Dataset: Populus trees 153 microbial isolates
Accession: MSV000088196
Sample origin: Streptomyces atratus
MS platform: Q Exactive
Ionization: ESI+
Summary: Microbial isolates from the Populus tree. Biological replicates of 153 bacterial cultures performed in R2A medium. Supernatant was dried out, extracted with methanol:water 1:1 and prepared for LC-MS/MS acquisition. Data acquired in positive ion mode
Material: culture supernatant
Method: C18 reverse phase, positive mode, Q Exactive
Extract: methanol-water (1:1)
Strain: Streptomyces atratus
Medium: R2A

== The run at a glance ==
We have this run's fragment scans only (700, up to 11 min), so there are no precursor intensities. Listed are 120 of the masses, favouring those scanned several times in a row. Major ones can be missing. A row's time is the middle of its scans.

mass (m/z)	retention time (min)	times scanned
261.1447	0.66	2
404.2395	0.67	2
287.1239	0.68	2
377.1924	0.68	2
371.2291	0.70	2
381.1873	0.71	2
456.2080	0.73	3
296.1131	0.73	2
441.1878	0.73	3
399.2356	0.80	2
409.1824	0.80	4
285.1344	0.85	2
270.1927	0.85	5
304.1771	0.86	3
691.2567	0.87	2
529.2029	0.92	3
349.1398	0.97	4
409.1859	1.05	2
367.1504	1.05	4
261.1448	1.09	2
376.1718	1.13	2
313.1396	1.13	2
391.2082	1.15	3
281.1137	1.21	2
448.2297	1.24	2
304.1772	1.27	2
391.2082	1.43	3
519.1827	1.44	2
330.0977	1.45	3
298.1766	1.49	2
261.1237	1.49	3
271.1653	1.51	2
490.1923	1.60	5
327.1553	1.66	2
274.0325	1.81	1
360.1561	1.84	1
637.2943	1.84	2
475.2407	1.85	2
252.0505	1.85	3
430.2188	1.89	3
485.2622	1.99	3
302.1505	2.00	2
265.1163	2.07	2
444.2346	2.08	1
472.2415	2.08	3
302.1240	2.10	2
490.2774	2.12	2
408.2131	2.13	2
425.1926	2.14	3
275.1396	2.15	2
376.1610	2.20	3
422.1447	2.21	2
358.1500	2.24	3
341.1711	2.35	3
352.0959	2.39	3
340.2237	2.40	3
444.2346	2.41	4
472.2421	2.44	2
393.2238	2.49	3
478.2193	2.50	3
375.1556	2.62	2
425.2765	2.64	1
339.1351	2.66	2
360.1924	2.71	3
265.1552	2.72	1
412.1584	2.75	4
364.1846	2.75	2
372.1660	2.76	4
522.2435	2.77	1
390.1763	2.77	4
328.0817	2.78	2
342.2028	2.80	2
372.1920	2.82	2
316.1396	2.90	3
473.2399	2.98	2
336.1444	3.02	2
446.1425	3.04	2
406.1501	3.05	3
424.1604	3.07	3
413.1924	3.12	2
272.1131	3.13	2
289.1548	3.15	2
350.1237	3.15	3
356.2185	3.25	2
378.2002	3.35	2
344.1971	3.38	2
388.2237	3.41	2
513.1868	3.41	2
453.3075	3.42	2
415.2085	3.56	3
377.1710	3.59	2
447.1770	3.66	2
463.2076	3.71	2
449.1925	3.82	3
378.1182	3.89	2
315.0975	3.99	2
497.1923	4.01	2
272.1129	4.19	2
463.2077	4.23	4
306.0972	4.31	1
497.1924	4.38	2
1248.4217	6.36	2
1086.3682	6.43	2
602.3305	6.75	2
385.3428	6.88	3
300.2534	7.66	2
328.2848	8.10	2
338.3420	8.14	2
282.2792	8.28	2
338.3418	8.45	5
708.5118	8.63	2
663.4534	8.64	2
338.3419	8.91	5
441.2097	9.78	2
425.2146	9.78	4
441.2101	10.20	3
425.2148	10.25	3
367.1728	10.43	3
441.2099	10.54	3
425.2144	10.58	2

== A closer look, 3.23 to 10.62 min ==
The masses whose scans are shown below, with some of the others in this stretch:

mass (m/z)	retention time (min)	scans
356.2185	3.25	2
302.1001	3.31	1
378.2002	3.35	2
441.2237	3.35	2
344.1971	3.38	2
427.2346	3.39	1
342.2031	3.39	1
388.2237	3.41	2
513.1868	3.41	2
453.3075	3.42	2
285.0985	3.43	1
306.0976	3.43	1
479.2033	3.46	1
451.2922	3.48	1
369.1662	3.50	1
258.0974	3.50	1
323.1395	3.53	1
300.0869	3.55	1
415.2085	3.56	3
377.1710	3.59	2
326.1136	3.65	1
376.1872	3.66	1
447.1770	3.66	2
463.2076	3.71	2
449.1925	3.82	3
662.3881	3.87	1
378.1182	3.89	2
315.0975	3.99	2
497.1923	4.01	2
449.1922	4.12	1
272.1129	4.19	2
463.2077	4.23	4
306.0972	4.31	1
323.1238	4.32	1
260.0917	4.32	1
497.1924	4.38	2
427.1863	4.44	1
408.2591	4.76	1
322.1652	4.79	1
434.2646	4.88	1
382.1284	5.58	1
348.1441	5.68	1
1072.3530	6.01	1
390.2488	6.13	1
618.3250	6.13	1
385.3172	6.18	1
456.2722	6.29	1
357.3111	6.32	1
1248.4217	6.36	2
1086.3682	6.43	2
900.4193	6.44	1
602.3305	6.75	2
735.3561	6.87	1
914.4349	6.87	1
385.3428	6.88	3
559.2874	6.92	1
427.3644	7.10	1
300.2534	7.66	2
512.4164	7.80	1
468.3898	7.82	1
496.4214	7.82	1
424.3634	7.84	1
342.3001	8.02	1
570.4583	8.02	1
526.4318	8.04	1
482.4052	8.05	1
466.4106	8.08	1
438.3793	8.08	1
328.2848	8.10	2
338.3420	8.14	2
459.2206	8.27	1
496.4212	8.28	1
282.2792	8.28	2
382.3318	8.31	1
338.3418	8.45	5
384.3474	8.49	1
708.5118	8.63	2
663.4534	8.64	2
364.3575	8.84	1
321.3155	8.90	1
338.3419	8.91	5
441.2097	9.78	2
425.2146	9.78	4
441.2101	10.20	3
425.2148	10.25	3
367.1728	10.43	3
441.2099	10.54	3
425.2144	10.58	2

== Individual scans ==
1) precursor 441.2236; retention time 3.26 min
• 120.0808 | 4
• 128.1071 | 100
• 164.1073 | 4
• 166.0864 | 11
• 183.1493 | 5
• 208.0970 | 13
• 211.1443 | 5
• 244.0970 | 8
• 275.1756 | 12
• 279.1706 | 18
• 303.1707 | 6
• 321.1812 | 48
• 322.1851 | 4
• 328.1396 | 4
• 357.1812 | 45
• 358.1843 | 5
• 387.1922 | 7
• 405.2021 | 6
C21H33N2O8+; most likely C21H32N2O8 as [M+H]+. No structure assigned. Confidence 0.86. Likely class: Carboxylic acids and derivatives.
Possible structures for C21H32N2O8 [M+H]+ (probability):
0.11 CC(C)CC(NC1OC(CO)C(O)C(O)C1O)C(=O)NC(Cc1ccccc1)C(=O)O (in silico)
0.89 none of these
Peak formulas, by exact mass:
405.2021 C21H29N2O6+ (2 H2O lost)
387.1922 C21H27N2O5+ (3 H2O lost)
357.1812 C20H25N2O4+
321.1812 C17H25N2O4+
303.1707 C17H23N2O3+
279.1706 C15H23N2O3+
275.1756 C16H23N2O2+
211.1443 C11H19N2O2+
208.0970 C11H14NO3+
183.1493 C10H19N2O+
166.0864 C9H12NO2+
128.1071 C7H14NO+

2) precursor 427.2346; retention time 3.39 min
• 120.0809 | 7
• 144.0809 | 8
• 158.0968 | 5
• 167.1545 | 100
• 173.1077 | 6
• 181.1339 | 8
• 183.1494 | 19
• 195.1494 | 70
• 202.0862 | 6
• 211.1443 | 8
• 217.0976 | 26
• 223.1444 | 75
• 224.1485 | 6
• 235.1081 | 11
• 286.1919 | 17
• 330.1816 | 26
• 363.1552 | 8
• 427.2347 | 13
Tentative composition C23H31N4O4+. Confidence 0.65.
Peak formulas, by exact mass:
427.2347 precursor
330.1816 C18H24N3O3+ (C5H7NO lost)
286.1919 C17H24N3O+
235.1081 C12H15N2O3+
223.1444 C12H19N2O2+
217.0976 C12H13N2O2+
211.1443 C11H19N2O2+
202.0862 C12H12NO2+
195.1494 C11H19N2O+
183.1494 C10H19N2O+
181.1339 C10H17N2O+
173.1077 C11H13N2+
167.1545 C10H19N2+
158.0968 C11H12N+
144.0809 C10H10N+

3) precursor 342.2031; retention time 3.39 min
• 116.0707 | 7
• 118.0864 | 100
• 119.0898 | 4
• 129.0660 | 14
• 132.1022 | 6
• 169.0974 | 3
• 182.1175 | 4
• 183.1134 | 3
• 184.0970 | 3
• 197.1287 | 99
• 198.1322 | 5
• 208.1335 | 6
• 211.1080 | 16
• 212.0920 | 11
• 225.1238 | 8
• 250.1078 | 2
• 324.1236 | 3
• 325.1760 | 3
C16H28N3O5+; most likely C16H27N3O5 as [M+H]+. No structure assigned. Confidence 0.80.
Peak formulas, by exact mass:
225.1238 C11H17N2O3+
212.0920 C10H14NO4+
211.1080 C10H15N2O3+
208.1335 C12H18NO2+
197.1287 C10H17N2O2+
132.1022 C6H14NO2+
129.0660 C5H9N2O2+
118.0864 C5H12NO2+
116.0707 C5H10NO2+

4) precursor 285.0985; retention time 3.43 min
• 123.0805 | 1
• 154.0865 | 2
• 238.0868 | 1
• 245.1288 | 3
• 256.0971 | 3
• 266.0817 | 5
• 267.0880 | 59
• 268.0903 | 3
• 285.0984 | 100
The ion is C14H13N4O3+. Confidence 0.93.
Peak formulas, by exact mass:
285.0984 precursor
267.0880 C14H11N4O2+ (H2O lost)

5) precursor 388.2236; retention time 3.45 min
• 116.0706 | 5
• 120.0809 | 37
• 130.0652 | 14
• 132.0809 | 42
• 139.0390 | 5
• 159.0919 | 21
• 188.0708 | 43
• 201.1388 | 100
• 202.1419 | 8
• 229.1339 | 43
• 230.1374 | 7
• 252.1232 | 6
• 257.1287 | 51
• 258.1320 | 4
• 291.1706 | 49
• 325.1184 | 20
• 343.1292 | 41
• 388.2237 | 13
C21H30N3O4+; most likely C21H29N3O4 as [M+H]+. No structure assigned. Confidence 0.83.
Peak formulas, by exact mass:
388.2237 precursor
291.1706 C16H23N2O3+ (C5H7NO lost)
257.1287 C15H17N2O2+
252.1232 C13H18NO4+
229.1339 C14H17N2O+
201.1388 C13H17N2+
188.0708 C11H10NO2+
159.0919 C10H11N2+
139.0390 C7H7O3+
132.0809 C9H10N+
130.0652 C9H8N+
116.0706 C5H10NO2+

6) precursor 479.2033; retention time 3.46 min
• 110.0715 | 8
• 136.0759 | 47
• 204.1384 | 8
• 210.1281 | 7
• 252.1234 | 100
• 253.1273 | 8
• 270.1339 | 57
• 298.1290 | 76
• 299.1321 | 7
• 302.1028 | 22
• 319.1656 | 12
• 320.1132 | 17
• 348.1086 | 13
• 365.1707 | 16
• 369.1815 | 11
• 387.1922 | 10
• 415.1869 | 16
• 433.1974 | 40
C23H31N2O9+; most likely C23H30N2O9 as [M+H]+. No structure assigned. Confidence 0.96. Likely class: Carboxylic acids and derivatives.
Peak formulas, by exact mass:
433.1974 C22H29N2O7+ (CH2O2 lost)
415.1869 C22H27N2O6+ (CH2O2 + H2O lost)
387.1922 C21H27N2O5+ (C2H4O4 lost)
369.1815 C21H25N2O4+
365.1707 C18H25N2O6+
348.1086 C17H18NO7+
320.1132 C16H18NO6+
319.1656 C17H23N2O4+
302.1028 C16H16NO5+
298.1290 C14H20NO6+
270.1339 C13H20NO5+
252.1234 C13H18NO4+
210.1281 C15H16N+
204.1384 C13H18NO+
136.0759 C8H10NO+

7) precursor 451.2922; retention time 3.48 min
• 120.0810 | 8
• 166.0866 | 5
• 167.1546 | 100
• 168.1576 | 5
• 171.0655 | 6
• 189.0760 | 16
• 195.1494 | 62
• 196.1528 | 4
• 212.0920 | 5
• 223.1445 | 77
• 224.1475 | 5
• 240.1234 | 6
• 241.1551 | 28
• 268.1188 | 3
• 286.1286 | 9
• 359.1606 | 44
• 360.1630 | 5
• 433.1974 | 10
Tentative composition C23H39N4O5+. Confidence 0.73.
Peak formulas, by exact mass:
241.1551 C12H21N2O3+
240.1234 C12H18NO4+
223.1445 C12H19N2O2+
212.0920 C10H14NO4+
195.1494 C11H19N2O+
189.0760 C8H13O5+
171.0655 C8H11O4+
167.1546 C10H19N2+
166.0866 C9H12NO2+

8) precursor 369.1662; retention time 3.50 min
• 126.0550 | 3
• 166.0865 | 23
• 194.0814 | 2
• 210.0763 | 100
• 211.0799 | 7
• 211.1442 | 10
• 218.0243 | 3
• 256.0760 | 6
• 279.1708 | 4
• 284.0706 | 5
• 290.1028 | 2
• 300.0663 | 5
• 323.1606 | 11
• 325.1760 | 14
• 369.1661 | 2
C17H25N2O7+; most likely C17H24N2O7 as [M+H]+. No structure assigned. Confidence 0.87. Likely class: Carboxylic acids and derivatives.
Peak formulas, by exact mass:
369.1661 precursor
325.1760 C16H25N2O5+ (CO2 lost)
323.1606 C16H23N2O5+ (CH2O2 lost)
211.1442 C11H19N2O2+
210.0763 C10H12NO4+
166.0865 C9H12NO2+

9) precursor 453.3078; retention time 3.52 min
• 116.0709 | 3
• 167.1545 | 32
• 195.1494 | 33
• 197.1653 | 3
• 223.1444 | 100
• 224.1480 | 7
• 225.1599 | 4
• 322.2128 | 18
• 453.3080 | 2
C23H41N4O5+; most likely C23H40N4O5 as [M+H]+. No structure assigned. Confidence 0.71.
Peak formulas, by exact mass:
453.3080 precursor
322.2128 C17H28N3O3+
223.1444 C12H19N2O2+
195.1494 C11H19N2O+
167.1545 C10H19N2+

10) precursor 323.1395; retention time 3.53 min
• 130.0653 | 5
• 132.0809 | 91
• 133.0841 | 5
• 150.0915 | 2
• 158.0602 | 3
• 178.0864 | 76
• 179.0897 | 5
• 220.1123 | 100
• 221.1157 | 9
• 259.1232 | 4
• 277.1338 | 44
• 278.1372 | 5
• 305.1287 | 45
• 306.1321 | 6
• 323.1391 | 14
C19H19N2O3+; most likely C19H18N2O3 as [M+H]+. No structure assigned. Confidence 0.90.
Possible structures for C19H18N2O3 [M+H]+ (probability):
0.19 O=C(CNC(Cc1ccccc1)C(=O)O)c1c[nH]c2ccccc12 (in silico)
0.81 none of these
Peak formulas, by exact mass:
323.1391 precursor
305.1287 C19H17N2O2+ (H2O lost)
277.1338 C18H17N2O+ (CH2O2 lost)
259.1232 C18H15N2+ (CH2O2 + H2O lost)
220.1123 C16H14N+
178.0864 C10H12NO2+
132.0809 C9H10N+
130.0653 C9H8N+

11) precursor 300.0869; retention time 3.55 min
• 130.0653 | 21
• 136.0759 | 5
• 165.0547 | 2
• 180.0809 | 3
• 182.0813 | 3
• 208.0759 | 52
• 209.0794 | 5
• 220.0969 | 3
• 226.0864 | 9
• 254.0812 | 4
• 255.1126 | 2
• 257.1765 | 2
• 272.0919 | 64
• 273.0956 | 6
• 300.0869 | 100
Tentative composition C16H14NO5+. Confidence 0.64.
Peak formulas, by exact mass:
300.0869 precursor
272.0919 C15H14NO4+ (CO lost)
254.0812 C15H12NO3+ (CH2O2 lost)
226.0864 C14H12NO2+ (C2H2O3 lost)
208.0759 C14H10NO+ (C2H4O4 lost)
180.0809 C13H10N+
136.0759 C8H10NO+
130.0653 C9H8N+

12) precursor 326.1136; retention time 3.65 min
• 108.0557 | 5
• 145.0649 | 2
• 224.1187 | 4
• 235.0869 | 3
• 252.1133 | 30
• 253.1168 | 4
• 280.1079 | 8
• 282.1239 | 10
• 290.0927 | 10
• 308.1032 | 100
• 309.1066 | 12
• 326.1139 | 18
C17H16N3O4+; most likely C17H15N3O4 as [M+H]+. No structure assigned. Confidence 0.75.
Peak formulas, by exact mass:
326.1139 precursor
308.1032 C17H14N3O3+ (H2O lost)
290.0927 C17H12N3O2+ (2 H2O lost)
282.1239 C16H16N3O2+ (CO2 lost)
280.1079 C16H14N3O2+ (CH2O2 lost)
252.1133 C15H14N3O+ (C2H2O3 lost)
108.0557 C5H6N3+

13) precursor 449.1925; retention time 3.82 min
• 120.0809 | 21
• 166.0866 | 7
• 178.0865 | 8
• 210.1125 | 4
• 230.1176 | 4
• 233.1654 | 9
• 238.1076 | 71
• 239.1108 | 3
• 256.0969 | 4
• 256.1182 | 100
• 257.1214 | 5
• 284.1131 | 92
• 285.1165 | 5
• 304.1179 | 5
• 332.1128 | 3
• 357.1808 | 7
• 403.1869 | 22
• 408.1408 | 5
C22H29N2O8+; most likely C22H28N2O8 as [M+H]+. No structure assigned. Confidence 0.86. Likely class: Carboxylic acids and derivatives.
Peak formulas, by exact mass:
403.1869 C21H27N2O6+ (CH2O2 lost)
357.1808 C20H25N2O4+ (C2H4O4 lost)
304.1179 C16H18NO5+
284.1131 C13H18NO6+
256.1182 C12H18NO5+
256.0969 C15H14NO3+
238.1076 C12H16NO4+
233.1654 C14H21N2O+
230.1176 C14H16NO2+
210.1125 C11H16NO3+
178.0865 C10H12NO2+
166.0866 C9H12NO2+

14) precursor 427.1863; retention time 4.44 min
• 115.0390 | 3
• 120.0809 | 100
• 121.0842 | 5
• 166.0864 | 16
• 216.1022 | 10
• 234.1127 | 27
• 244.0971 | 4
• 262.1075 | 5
C23H27N2O6+; most likely C23H26N2O6 as [M+H]+. No structure assigned. Confidence 0.99. Likely class: Carboxylic acids and derivatives.
Peak formulas, by exact mass:
262.1075 C14H16NO4+
244.0971 C14H14NO3+
234.1127 C13H16NO3+
216.1022 C13H14NO2+
166.0864 C9H12NO2+

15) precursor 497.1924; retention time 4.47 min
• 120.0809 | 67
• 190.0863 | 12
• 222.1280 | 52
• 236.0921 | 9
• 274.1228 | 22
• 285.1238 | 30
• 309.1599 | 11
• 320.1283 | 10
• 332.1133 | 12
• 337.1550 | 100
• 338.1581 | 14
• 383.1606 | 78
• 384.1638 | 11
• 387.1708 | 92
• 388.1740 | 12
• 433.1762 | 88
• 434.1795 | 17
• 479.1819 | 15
C26H29N2O8+; most likely C26H28N2O8 as [M+H]+. No structure assigned. Confidence 0.95. Likely class: Carboxylic acids and derivatives.
Peak formulas, by exact mass:
479.1819 C26H27N2O7+ (H2O lost)
433.1762 C25H25N2O5+ (CH2O2 + H2O lost)
387.1708 C24H23N2O3+
383.1606 C21H23N2O5+
337.1550 C20H21N2O3+
332.1133 C17H18NO6+
320.1283 C20H18NO3+
309.1599 C19H21N2O2+
285.1238 C16H17N2O3+
274.1228 C19H16NO+
236.0921 C12H14NO4+
222.1280 C16H16N+
190.0863 C11H12NO2+

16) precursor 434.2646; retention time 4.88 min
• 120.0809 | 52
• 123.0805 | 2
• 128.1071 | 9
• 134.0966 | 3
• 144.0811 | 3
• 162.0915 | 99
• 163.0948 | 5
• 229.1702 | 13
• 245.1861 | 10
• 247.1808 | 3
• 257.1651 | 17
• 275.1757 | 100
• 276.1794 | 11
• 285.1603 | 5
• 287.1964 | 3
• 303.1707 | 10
C23H36N3O5+; most likely C23H35N3O5 as [M+H]+. No structure assigned. Confidence 0.99.
Peak formulas, by exact mass:
303.1707 C17H23N2O3+
285.1603 C17H21N2O2+
275.1757 C16H23N2O2+
257.1651 C16H21N2O+
245.1861 C12H25N2O3+
229.1702 C15H21N2+
162.0915 C10H12NO+
128.1071 C7H14NO+

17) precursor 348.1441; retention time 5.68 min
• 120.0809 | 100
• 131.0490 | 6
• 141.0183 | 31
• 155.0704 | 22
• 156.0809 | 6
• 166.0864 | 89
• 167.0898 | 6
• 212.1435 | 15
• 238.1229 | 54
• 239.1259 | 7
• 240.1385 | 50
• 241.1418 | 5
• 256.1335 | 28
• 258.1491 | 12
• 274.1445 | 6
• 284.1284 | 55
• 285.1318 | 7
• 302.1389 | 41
C18H22NO6+; most likely C18H21NO6 as [M+H]+. No structure assigned. Confidence 0.99. Likely class: Carboxylic acids and derivatives.
Peak formulas, by exact mass:
302.1389 C17H20NO4+ (CH2O2 lost)
284.1284 C17H18NO3+ (CH2O2 + H2O lost)
274.1445 C16H20NO3+ (C2H2O3 lost)
258.1491 C16H20NO2+ (C2H2O4 lost)
256.1335 C16H18NO2+ (C2H4O4 lost)
240.1385 C16H18NO+
238.1229 C16H16NO+
212.1435 C15H18N+
166.0864 C9H12NO2+
156.0809 C11H10N+
155.0704 C8H11O3+
141.0183 C6H5O4+
131.0490 C9H7O+

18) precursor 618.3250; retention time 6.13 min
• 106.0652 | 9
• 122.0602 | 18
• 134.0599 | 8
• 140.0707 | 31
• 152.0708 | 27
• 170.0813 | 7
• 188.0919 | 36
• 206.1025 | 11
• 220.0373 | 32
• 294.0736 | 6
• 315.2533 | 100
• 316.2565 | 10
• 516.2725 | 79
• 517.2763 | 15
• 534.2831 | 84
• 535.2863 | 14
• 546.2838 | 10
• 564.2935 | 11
Mass differences fit 3 H2O to 564.2935. By mass alone: 170.0813 C8H12NO3+, 152.0708 C8H10NO2+, 140.0707 C7H10NO2+, 122.0602 C7H8NO+, 106.0652 C7H8N+. Formula candidates: C26H53NO13P+, score 0.29; C31H49NNaO10+, score 0.12.

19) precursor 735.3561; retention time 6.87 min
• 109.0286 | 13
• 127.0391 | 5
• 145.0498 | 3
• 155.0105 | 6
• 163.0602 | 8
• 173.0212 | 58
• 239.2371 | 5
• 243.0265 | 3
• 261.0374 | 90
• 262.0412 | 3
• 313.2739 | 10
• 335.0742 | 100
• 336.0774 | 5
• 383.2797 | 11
[M+H]+ of C31H59O17P; a weak lead is LPIM1(16:0/0:0), CCCCCCCCCCCCCCCC(=O)OCC(O)COP(=O)(O)OC1C(O)C(O)C(O)C(O)C1OC1OC(CO)C(O)C(O)C1O or something close to it. Confidence 0.52.
Peak formulas, by exact mass:
383.2797 C22H39O5+
335.0742 C9H20O11P+
313.2739 C19H37O3+
261.0374 C6H14O9P+
239.2371 C16H31O+
173.0212 C3H10O6P+
163.0602 C6H11O5+
155.0105 C3H8O5P+
127.0391 C6H7O3+
109.0286 C6H5O2+

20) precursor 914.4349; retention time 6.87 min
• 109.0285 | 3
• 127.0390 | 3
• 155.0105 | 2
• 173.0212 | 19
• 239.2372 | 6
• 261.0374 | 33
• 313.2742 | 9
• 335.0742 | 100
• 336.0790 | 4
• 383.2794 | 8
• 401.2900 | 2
Tentative composition C37H73NO22P+. Confidence 0.58.
Possible structures for C37H69O22P [M+NH4]+ (probability):
0.19 LPIM2(16:0/0:0), CCCCCCCCCCCCCCCC(=O)OCC(O)COP(=O)(O)OC1C(OC2OC(CO)C(O)C(O)C2O)C(O)C(O)C(O)C1OC1OC(CO)C(O)C(O)C1O
0.81 none of these
Peak formulas, by exact mass:
383.2794 C22H39O5+
335.0742 C9H20O11P+
313.2742 C19H37O3+
261.0374 C6H14O9P+
239.2372 C16H31O+
173.0212 C3H10O6P+

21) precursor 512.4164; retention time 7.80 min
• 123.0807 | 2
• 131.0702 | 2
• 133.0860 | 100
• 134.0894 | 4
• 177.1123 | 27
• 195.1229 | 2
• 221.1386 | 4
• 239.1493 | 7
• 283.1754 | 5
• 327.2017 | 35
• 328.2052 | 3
C26H58NO8+; most likely C26H54O8 as [M+NH4]+. No structure assigned. Confidence 0.96. Likely class: Organooxygen compounds.
Possible structures for C26H54O8 [M+NH4]+ (probability):
0.38 Dodecylheptaglycol, CCCCCCCCCCCCOCCOCCOCCOCCOCCOCCOCCO
0.04 CCCCCCCCCCC(C)OCCOCCOCCOCCOCCOCCOCCO (in silico)
0.04 CCCCCCCC(CCCC)OCCOCCOCCOCCOCCOCCOCCO
0.54 none of these
Peak formulas, by exact mass:
327.2017 C14H31O8+
283.1754 C12H27O7+
239.1493 C10H23O6+
221.1386 C10H21O5+
177.1123 C8H17O4+
133.0860 C6H13O3+

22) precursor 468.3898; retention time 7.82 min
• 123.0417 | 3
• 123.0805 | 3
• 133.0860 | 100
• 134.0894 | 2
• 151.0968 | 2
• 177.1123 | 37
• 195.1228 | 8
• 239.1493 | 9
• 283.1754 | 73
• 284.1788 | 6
C24H54NO7+; most likely C24H50O7 as [M+NH4]+. No structure assigned. Confidence 0.96. Likely class: Organooxygen compounds.
Peak formulas, by exact mass:
283.1754 C12H27O7+
239.1493 C10H23O6+
195.1228 C8H19O5+

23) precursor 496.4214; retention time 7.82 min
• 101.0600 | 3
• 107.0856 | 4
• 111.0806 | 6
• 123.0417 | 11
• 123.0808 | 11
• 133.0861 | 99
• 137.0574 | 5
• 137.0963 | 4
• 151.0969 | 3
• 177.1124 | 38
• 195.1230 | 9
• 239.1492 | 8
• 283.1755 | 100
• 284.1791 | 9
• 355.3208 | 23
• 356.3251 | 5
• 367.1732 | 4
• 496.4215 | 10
C26H58NO7+; most likely C26H54O7 as [M+NH4]+. No structure assigned. Confidence 0.91. Likely class: Organooxygen compounds.
Possible structures for C26H54O7 [M+NH4]+ (probability):
0.43 3,6,9,12,15,18-Hexaoxadotriacontan-1-ol, CCCCCCCCCCCCCCOCCOCCOCCOCCOCCOCCO
0.07 CCCCCCCCCCCCC(C)OCCOCCOCCOCCOCCOCCO (in silico)
0.50 none of these
Peak formulas, by exact mass:
496.4215 precursor
283.1755 C12H27O7+
239.1492 C10H23O6+
195.1230 C8H19O5+
123.0808 C8H11O+
111.0806 C7H11O+
107.0856 C8H11+

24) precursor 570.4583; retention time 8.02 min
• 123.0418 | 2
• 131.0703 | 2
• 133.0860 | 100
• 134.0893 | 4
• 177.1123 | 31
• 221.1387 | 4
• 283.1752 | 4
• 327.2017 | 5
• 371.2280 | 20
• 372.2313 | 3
C29H64NO9+; most likely C29H60O9 as [M+NH4]+. No structure assigned. Confidence 0.92. Likely class: Organooxygen compounds.
Possible structures for C29H60O9 [M+NH4]+ (probability):
0.27 CCCCCCCCCCCC(C)OCCOCCOCCOCCOCCOCCOCCOCCO
0.18 CCCCCCCCCCCCCOCCOCCOCCOCCOCCOCCOCCOCCO
0.55 none of these
Peak formulas, by exact mass:
371.2280 C16H35O9+
327.2017 C14H31O8+
221.1387 C10H21O5+
177.1123 C8H17O4+
133.0860 C6H13O3+

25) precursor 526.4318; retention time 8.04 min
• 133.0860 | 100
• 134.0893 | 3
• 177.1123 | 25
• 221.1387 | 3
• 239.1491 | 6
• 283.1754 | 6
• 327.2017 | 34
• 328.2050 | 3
C27H60NO8+; most likely C27H56O8 as [M+NH4]+. No structure assigned. Confidence 0.98. Likely class: Organooxygen compounds.
Possible structures for C27H56O8 [M+NH4]+ (probability):
0.17 CCCCCCCCCCCCCOCCOCCOCCOCCOCCOCCOCCO
0.09 CCCCCCCCCCCC(C)OCCOCCOCCOCCOCCOCCOCCO (in silico)
0.74 none of these
Peak formulas, by exact mass:
327.2017 C14H31O8+
283.1754 C12H27O7+
239.1491 C10H23O6+

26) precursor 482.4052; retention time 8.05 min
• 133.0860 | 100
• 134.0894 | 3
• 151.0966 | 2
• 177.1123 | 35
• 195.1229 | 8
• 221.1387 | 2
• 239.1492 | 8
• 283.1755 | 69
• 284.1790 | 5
C25H56NO7+; most likely C25H52O7 as [M+NH4]+. No structure assigned. Confidence 0.90. Likely class: Organooxygen compounds.
Possible structures for C25H52O7 [M+NH4]+ (probability):
0.24 CCCCCCCCCCCCCOCCOCCOCCOCCOCCOCCO
0.08 CCCCCCCCCCCC(C)OCCOCCOCCOCCOCCOCCO (in silico)
0.68 none of these
Peak formulas, by exact mass:
283.1755 C12H27O7+
239.1492 C10H23O6+
195.1229 C8H19O5+

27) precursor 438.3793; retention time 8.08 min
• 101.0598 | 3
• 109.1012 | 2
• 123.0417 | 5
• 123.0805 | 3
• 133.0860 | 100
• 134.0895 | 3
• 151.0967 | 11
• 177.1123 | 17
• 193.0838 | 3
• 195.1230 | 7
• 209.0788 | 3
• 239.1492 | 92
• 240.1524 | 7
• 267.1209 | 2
C23H52NO6+; most likely C23H48O6 as [M+NH4]+. No structure assigned. Confidence 0.92. Likely class: Organooxygen compounds.
Possible structures for C23H48O6 [M+NH4]+ (probability):
0.13 2-[2-[2-[2-(2-tridecoxyethoxy)ethoxy]ethoxy]ethoxy]ethanol, CCCCCCCCCCCCCOCCOCCOCCOCCOCCO
0.12 CCCCCCCCCCCC(C)OCCOCCOCCOCCOCCO (in silico)
0.75 none of these
Peak formulas, by exact mass:
239.1492 C10H23O6+
195.1230 C8H19O5+
151.0967 C6H15O4+

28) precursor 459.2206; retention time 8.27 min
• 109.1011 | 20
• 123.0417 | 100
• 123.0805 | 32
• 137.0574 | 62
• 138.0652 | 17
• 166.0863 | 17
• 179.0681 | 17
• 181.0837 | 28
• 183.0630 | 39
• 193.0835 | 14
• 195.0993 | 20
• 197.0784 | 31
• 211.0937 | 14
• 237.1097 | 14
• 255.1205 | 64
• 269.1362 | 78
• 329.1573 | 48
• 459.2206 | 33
By mass alone: 123.0805 C8H11O+, 109.1011 C8H13+. Formula candidates: C20H36NaO10+, score 0.24.

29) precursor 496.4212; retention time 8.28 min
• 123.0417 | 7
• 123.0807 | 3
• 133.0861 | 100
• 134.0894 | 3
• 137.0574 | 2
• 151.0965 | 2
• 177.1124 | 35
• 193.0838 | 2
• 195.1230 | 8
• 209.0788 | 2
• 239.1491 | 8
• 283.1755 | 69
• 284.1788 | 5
C26H58NO7+; most likely C26H54O7 as [M+NH4]+. No structure assigned. Confidence 0.94. Likely class: Organooxygen compounds.
Possible structures for C26H54O7 [M+NH4]+ (probability):
0.43 3,6,9,12,15,18-Hexaoxadotriacontan-1-ol, CCCCCCCCCCCCCCOCCOCCOCCOCCOCCOCCO
0.07 CCCCCCCCCCCCC(C)OCCOCCOCCOCCOCCOCCO (in silico)
0.50 none of these
Peak formulas, by exact mass:
283.1755 C12H27O7+
239.1491 C10H23O6+
195.1230 C8H19O5+

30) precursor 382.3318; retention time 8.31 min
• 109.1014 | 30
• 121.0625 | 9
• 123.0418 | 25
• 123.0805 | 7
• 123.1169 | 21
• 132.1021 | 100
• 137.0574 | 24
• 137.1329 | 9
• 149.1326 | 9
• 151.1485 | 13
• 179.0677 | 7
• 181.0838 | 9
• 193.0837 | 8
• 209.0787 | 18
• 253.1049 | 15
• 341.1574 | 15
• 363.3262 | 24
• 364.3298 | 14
Tentatively the lipid FA 17:1 amide of leucine (C23H43NO3, [M+H]+). Confidence 0.50.
Peak formulas, by exact mass:
151.1485 C11H19+
149.1326 C11H17+
137.1329 C10H17+
132.1021 C6H14NO2+
123.1169 C9H15+
123.0805 C8H11O+
109.1014 C8H13+

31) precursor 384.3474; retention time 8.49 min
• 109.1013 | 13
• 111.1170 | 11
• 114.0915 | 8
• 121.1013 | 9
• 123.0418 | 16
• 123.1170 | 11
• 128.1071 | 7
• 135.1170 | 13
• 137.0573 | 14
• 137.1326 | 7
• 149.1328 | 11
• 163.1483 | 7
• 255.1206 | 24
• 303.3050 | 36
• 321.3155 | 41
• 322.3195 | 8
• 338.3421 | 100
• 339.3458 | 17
C23H46NO3+; most likely C23H45NO3 as [M+H]+. No structure assigned. Confidence 0.98.
Peak formulas, by exact mass:
338.3421 C22H44NO+ (CH2O2 lost)
321.3155 C22H41O+ (CH5NO2 lost)
303.3050 C22H39+
163.1483 C12H19+
149.1328 C11H17+
137.1326 C10H17+
135.1170 C10H15+
128.1071 C7H14NO+
123.1170 C9H15+
121.1013 C9H13+
114.0915 C6H12NO+
111.1170 C8H15+
109.1013 C8H13+

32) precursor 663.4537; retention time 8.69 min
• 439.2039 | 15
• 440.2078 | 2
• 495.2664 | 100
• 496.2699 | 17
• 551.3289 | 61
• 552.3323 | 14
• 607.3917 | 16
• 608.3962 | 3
Tris(2,4-di-tert-butylphenyl)phosphate, C42H63O4P, [M+H]+, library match (level 2). SMILES CC(C)(C)c1ccc(OP(=O)(Oc2ccc(C(C)(C)C)cc2C(C)(C)C)Oc2ccc(C(C)(C)C)cc2C(C)(C)C)c(C(C)(C)C)c1. Belongs to Organic phosphoric acids and derivatives.
Peak formulas, by exact mass:
607.3917 C38H56O4P+ (C4H8 lost)
551.3289 C34H48O4P+
495.2664 C30H40O4P+
439.2039 C26H32O4P+

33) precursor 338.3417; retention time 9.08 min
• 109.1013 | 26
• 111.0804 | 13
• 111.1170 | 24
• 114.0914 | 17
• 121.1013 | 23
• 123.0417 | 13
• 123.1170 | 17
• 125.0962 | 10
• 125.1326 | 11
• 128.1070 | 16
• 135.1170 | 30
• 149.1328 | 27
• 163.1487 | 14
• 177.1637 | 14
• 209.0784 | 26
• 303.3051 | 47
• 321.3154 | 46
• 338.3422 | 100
[M+H]+ of C22H43NO. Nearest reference: FA 22:1 amide; the fit is partial. Class: fatty acid amide.
Peak formulas, by exact mass:
338.3422 precursor
321.3154 C22H41O+ (NH3 lost)
303.3051 C22H39+ (H2O + NH3 lost)
177.1637 C13H21+
163.1487 C12H19+
149.1328 C11H17+
135.1170 C10H15+
128.1070 C7H14NO+
125.1326 C9H17+
123.1170 C9H15+
121.1013 C9H13+
114.0914 C6H12NO+
111.1170 C8H15+
109.1013 C8H13+

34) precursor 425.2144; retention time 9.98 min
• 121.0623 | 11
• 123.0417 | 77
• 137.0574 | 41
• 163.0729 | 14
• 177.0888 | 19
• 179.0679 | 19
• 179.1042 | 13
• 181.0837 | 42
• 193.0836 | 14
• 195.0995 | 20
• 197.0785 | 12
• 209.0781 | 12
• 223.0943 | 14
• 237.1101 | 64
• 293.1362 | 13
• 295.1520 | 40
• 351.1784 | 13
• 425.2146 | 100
C20H34NaO8+; most likely C20H34O8 as [M+Na]+. No structure assigned. Confidence 0.91.
Peak formulas, by exact mass:
425.2146 precursor
351.1784 C17H28NaO6+ (C3H6O2 lost)
295.1520 C14H24NaO5+
293.1362 C14H22NaO5+
237.1101 C11H18NaO4+
223.0943 C10H16NaO4+
209.0781 C9H14NaO4+
197.0785 C8H14NaO4+
195.0995 C9H16NaO3+
193.0836 C9H14NaO3+
181.0837 C8H14NaO3+
179.1042 C9H16NaO2+
179.0679 C8H12NaO3+
177.0888 C9H14NaO2+
163.0729 C8H12NaO2+
137.0574 C6H10NaO2+
123.0417 C5H8NaO2+
121.0623 C6H10NaO+

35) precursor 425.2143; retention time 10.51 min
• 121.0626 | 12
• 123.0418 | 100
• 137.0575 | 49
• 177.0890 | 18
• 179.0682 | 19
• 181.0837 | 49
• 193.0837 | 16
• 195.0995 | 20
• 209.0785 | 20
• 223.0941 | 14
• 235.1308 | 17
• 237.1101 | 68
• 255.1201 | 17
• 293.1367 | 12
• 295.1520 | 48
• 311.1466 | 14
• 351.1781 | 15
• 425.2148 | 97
C20H34NaO8+; most likely C20H34O8 as [M+Na]+. No structure assigned. Confidence 0.90.
Peak formulas, by exact mass:
425.2148 precursor
351.1781 C17H28NaO6+ (C3H6O2 lost)
311.1466 C14H24NaO6+
295.1520 C14H24NaO5+
293.1367 C14H22NaO5+
255.1201 C11H20NaO5+
237.1101 C11H18NaO4+
235.1308 C12H20NaO3+
223.0941 C10H16NaO4+
209.0785 C9H14NaO4+
195.0995 C9H16NaO3+
193.0837 C9H14NaO3+
181.0837 C8H14NaO3+
179.0682 C8H12NaO3+
177.0890 C9H14NaO2+
137.0575 C6H10NaO2+
123.0418 C5H8NaO2+
121.0626 C6H10NaO+

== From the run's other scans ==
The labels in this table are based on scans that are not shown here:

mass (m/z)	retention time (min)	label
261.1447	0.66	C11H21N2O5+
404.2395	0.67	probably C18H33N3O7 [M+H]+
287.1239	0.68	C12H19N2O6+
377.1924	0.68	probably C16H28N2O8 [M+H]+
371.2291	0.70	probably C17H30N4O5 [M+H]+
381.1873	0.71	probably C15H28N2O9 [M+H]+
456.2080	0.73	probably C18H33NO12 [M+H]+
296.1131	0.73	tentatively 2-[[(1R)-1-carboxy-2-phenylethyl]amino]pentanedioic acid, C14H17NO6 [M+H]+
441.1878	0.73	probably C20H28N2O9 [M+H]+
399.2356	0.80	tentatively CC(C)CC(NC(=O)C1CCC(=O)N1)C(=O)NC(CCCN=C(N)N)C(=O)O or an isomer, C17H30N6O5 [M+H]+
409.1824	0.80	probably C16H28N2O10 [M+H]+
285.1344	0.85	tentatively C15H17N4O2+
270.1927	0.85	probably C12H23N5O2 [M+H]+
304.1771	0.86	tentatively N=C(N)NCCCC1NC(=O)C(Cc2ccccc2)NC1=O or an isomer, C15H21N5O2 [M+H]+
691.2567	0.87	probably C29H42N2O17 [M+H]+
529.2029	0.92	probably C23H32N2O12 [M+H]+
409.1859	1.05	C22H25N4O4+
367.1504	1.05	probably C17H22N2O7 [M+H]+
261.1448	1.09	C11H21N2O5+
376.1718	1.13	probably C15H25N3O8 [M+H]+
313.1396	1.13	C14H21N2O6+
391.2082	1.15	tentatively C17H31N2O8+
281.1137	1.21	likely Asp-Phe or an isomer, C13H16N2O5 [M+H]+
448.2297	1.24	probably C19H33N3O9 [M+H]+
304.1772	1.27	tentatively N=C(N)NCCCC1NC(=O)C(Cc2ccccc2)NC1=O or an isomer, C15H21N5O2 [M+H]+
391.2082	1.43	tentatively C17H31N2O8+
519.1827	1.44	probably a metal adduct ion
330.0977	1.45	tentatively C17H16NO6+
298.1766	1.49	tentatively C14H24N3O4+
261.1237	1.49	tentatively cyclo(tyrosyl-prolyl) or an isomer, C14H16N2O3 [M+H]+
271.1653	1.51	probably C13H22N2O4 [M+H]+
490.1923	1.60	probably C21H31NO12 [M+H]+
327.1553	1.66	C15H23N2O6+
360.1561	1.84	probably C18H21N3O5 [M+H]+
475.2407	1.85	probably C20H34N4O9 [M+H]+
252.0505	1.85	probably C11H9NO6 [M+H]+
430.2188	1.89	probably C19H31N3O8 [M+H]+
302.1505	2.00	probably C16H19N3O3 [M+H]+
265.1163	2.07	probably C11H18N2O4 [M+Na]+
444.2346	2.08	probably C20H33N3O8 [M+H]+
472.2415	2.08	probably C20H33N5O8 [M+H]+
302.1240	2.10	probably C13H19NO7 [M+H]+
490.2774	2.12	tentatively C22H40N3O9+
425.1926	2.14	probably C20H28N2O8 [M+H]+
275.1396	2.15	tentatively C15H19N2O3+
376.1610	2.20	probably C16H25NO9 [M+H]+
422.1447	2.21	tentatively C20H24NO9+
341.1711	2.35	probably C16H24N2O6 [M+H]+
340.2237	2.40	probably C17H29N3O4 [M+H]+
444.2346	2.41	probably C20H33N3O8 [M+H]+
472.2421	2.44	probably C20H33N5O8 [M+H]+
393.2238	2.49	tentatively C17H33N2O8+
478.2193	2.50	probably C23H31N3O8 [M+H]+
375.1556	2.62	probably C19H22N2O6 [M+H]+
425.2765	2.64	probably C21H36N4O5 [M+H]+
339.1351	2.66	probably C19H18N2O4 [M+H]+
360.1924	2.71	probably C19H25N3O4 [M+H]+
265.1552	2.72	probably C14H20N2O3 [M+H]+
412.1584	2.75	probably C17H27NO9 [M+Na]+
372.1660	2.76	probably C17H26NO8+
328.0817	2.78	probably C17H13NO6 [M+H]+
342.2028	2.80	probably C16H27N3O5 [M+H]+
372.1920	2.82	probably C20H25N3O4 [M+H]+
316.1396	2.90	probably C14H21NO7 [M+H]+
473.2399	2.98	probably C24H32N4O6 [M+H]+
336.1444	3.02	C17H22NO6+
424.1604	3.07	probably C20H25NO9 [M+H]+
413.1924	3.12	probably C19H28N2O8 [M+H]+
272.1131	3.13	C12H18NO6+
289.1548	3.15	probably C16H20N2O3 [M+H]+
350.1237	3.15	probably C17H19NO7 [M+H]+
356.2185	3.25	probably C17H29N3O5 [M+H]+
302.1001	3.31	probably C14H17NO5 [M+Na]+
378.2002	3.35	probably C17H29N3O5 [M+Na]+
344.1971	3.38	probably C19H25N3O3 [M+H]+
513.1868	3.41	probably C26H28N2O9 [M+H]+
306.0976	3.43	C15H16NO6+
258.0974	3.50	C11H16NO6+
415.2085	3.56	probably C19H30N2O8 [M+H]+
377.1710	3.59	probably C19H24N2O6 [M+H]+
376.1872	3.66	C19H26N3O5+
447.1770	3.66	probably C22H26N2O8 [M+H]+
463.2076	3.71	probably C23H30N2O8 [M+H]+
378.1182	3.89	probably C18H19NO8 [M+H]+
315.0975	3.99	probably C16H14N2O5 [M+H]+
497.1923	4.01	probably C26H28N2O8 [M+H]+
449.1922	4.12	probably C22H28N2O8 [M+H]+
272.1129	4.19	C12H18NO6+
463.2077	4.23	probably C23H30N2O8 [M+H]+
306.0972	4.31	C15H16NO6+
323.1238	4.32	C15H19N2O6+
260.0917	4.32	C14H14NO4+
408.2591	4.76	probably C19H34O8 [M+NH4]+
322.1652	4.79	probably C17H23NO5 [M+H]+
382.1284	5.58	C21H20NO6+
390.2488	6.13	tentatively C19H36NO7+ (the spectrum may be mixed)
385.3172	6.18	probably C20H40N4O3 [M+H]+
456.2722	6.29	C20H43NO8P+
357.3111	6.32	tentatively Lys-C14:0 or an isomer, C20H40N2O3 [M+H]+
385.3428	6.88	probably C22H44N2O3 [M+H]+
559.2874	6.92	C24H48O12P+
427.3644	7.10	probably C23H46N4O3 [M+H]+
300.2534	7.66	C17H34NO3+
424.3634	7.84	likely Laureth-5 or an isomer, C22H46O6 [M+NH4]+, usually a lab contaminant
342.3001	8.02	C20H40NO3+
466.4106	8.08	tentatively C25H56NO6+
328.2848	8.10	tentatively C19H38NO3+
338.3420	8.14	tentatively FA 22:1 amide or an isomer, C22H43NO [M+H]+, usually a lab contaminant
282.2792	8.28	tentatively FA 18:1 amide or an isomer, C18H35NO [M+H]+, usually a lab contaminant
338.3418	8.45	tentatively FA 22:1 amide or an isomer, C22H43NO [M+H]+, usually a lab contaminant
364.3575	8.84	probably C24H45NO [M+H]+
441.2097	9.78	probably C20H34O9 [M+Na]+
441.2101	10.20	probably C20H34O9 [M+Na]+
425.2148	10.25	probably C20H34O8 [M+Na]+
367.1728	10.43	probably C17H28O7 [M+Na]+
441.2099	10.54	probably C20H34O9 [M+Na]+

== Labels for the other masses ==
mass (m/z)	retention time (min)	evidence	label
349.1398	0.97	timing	probably [M+H-H2O]+ of the molecule that gives 367.1504 (C17H22N2O7)
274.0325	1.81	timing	probably [M+Na]+ of the molecule that gives 252.0505 (C11H9NO6)
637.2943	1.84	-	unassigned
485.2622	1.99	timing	probably [2M+H]+ of the molecule that gives 265.1163 (C11H18N2O4)
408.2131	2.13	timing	probably [M+H-2H2O]+ of the molecule that gives 444.2346 (C20H33N3O8)
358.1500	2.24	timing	probably [M+H-H2O]+ of the molecule that gives 376.1610 (C16H25NO9)
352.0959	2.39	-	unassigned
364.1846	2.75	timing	probably [M+Na]+ of the molecule that gives 342.2028 (C16H27N3O5)
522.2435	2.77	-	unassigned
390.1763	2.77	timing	probably [M+H]+ of the molecule that gives 412.1584 (C17H27NO9)
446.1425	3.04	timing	probably [M+Na]+ of the molecule that gives 424.1604 (C20H25NO9)
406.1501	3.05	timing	probably [M+H-H2O]+ of the molecule that gives 424.1604 (C20H25NO9)
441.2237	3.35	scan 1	probably C21H32N2O8 [M+H]+
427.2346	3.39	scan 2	tentatively C23H31N4O4+
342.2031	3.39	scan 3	probably C16H27N3O5 [M+H]+
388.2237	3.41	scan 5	probably C21H29N3O4 [M+H]+
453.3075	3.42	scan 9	probably C23H40N4O5 [M+H]+
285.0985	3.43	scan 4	C14H13N4O3+
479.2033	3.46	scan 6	probably C23H30N2O9 [M+H]+
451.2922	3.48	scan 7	tentatively C23H39N4O5+
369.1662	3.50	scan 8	probably C17H24N2O7 [M+H]+
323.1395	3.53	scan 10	probably C19H18N2O3 [M+H]+
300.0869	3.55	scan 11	tentatively C16H14NO5+
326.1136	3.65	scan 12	probably C17H15N3O4 [M+H]+
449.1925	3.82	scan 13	probably C22H28N2O8 [M+H]+
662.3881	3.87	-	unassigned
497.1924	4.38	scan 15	probably C26H28N2O8 [M+H]+
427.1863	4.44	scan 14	probably C23H26N2O6 [M+H]+
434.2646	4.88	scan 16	probably C23H35N3O5 [M+H]+
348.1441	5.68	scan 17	probably C18H21NO6 [M+H]+
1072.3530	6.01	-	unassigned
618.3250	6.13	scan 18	unassigned
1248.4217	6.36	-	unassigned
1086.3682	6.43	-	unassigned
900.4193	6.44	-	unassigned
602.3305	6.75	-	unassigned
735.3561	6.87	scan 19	tentatively LPIM1(16:0/0:0) or an isomer, C31H59O17P [M+H]+
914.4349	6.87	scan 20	tentatively C37H73NO22P+
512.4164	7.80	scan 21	probably C26H54O8 [M+NH4]+, in a PEG-type series, so probably a contaminant
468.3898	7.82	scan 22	probably C24H50O7 [M+NH4]+, in a PEG-type series, so probably a contaminant
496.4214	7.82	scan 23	probably C26H54O7 [M+NH4]+
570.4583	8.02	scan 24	probably C29H60O9 [M+NH4]+
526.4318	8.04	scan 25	probably C27H56O8 [M+NH4]+
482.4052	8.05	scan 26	probably C25H52O7 [M+NH4]+
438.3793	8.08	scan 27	probably C23H48O6 [M+NH4]+
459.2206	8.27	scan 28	unassigned
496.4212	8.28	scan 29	probably C26H54O7 [M+NH4]+, in a PEG-type series, so probably a contaminant
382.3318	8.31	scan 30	tentatively FA 17:1 amide of leucine, C23H43NO3 [M+H]+
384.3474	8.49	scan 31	probably C23H45NO3 [M+H]+
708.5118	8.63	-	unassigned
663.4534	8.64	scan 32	putatively Tris(2,4-di-tert-butylphenyl)phosphate, C42H63O4P [M+H]+, usually a lab contaminant
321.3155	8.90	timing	probably [M+H-NH3]+ of the molecule that gives 338.3419 (tentatively FA 22:1 amide or an isomer), usually a lab contaminant
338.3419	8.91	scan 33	tentatively FA 22:1 amide or an isomer, C22H43NO [M+H]+, usually a lab contaminant
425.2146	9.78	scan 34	probably C20H34O8 [M+Na]+
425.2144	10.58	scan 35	probably C20H34O8 [M+Na]+

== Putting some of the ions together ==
- At 1.05 min, 2 masses probably come from one molecule, C17H22N2O7: 367.1504 [M+H]+ and 349.1398 [M+H-H2O]+.
- At 1.85 min, 2 masses probably come from one molecule, C11H9NO6: 252.0505 [M+H]+ and 274.0325 [M+Na]+.
- At 2.07 min, 2 masses probably come from one molecule, C11H18N2O4: 265.1163 [M+Na]+ and 485.2622 [2M+H]+.
- At 2.08 min, 2 masses probably come from one molecule, C20H33N3O8: 444.2346 [M+H]+ and 408.2131 [M+H-2H2O]+.
- At 2.20 min, 2 masses probably come from one molecule, C16H25NO9: 376.1610 [M+H]+ and 358.1500 [M+H-H2O]+.
- At 2.75 min, 2 masses probably come from one molecule, C17H27NO9: 412.1584 [M+Na]+ and 390.1763 [M+H]+.
- At 2.80 min, 2 masses probably come from one molecule, C16H27N3O5: 342.2028 [M+H]+ and 364.1846 [M+Na]+.
- At 3.07 min, 3 masses probably come from one molecule, C20H25NO9: 424.1604 [M+H]+, 446.1425 [M+Na]+ and 406.1501 [M+H-H2O]+.
- At 8.91 min, 2 masses probably come from one molecule, tentatively FA 22:1 amide or an isomer (C22H43NO), usually a lab contaminant: 338.3419 [M+H]+ and 321.3155 [M+H-NH3]+.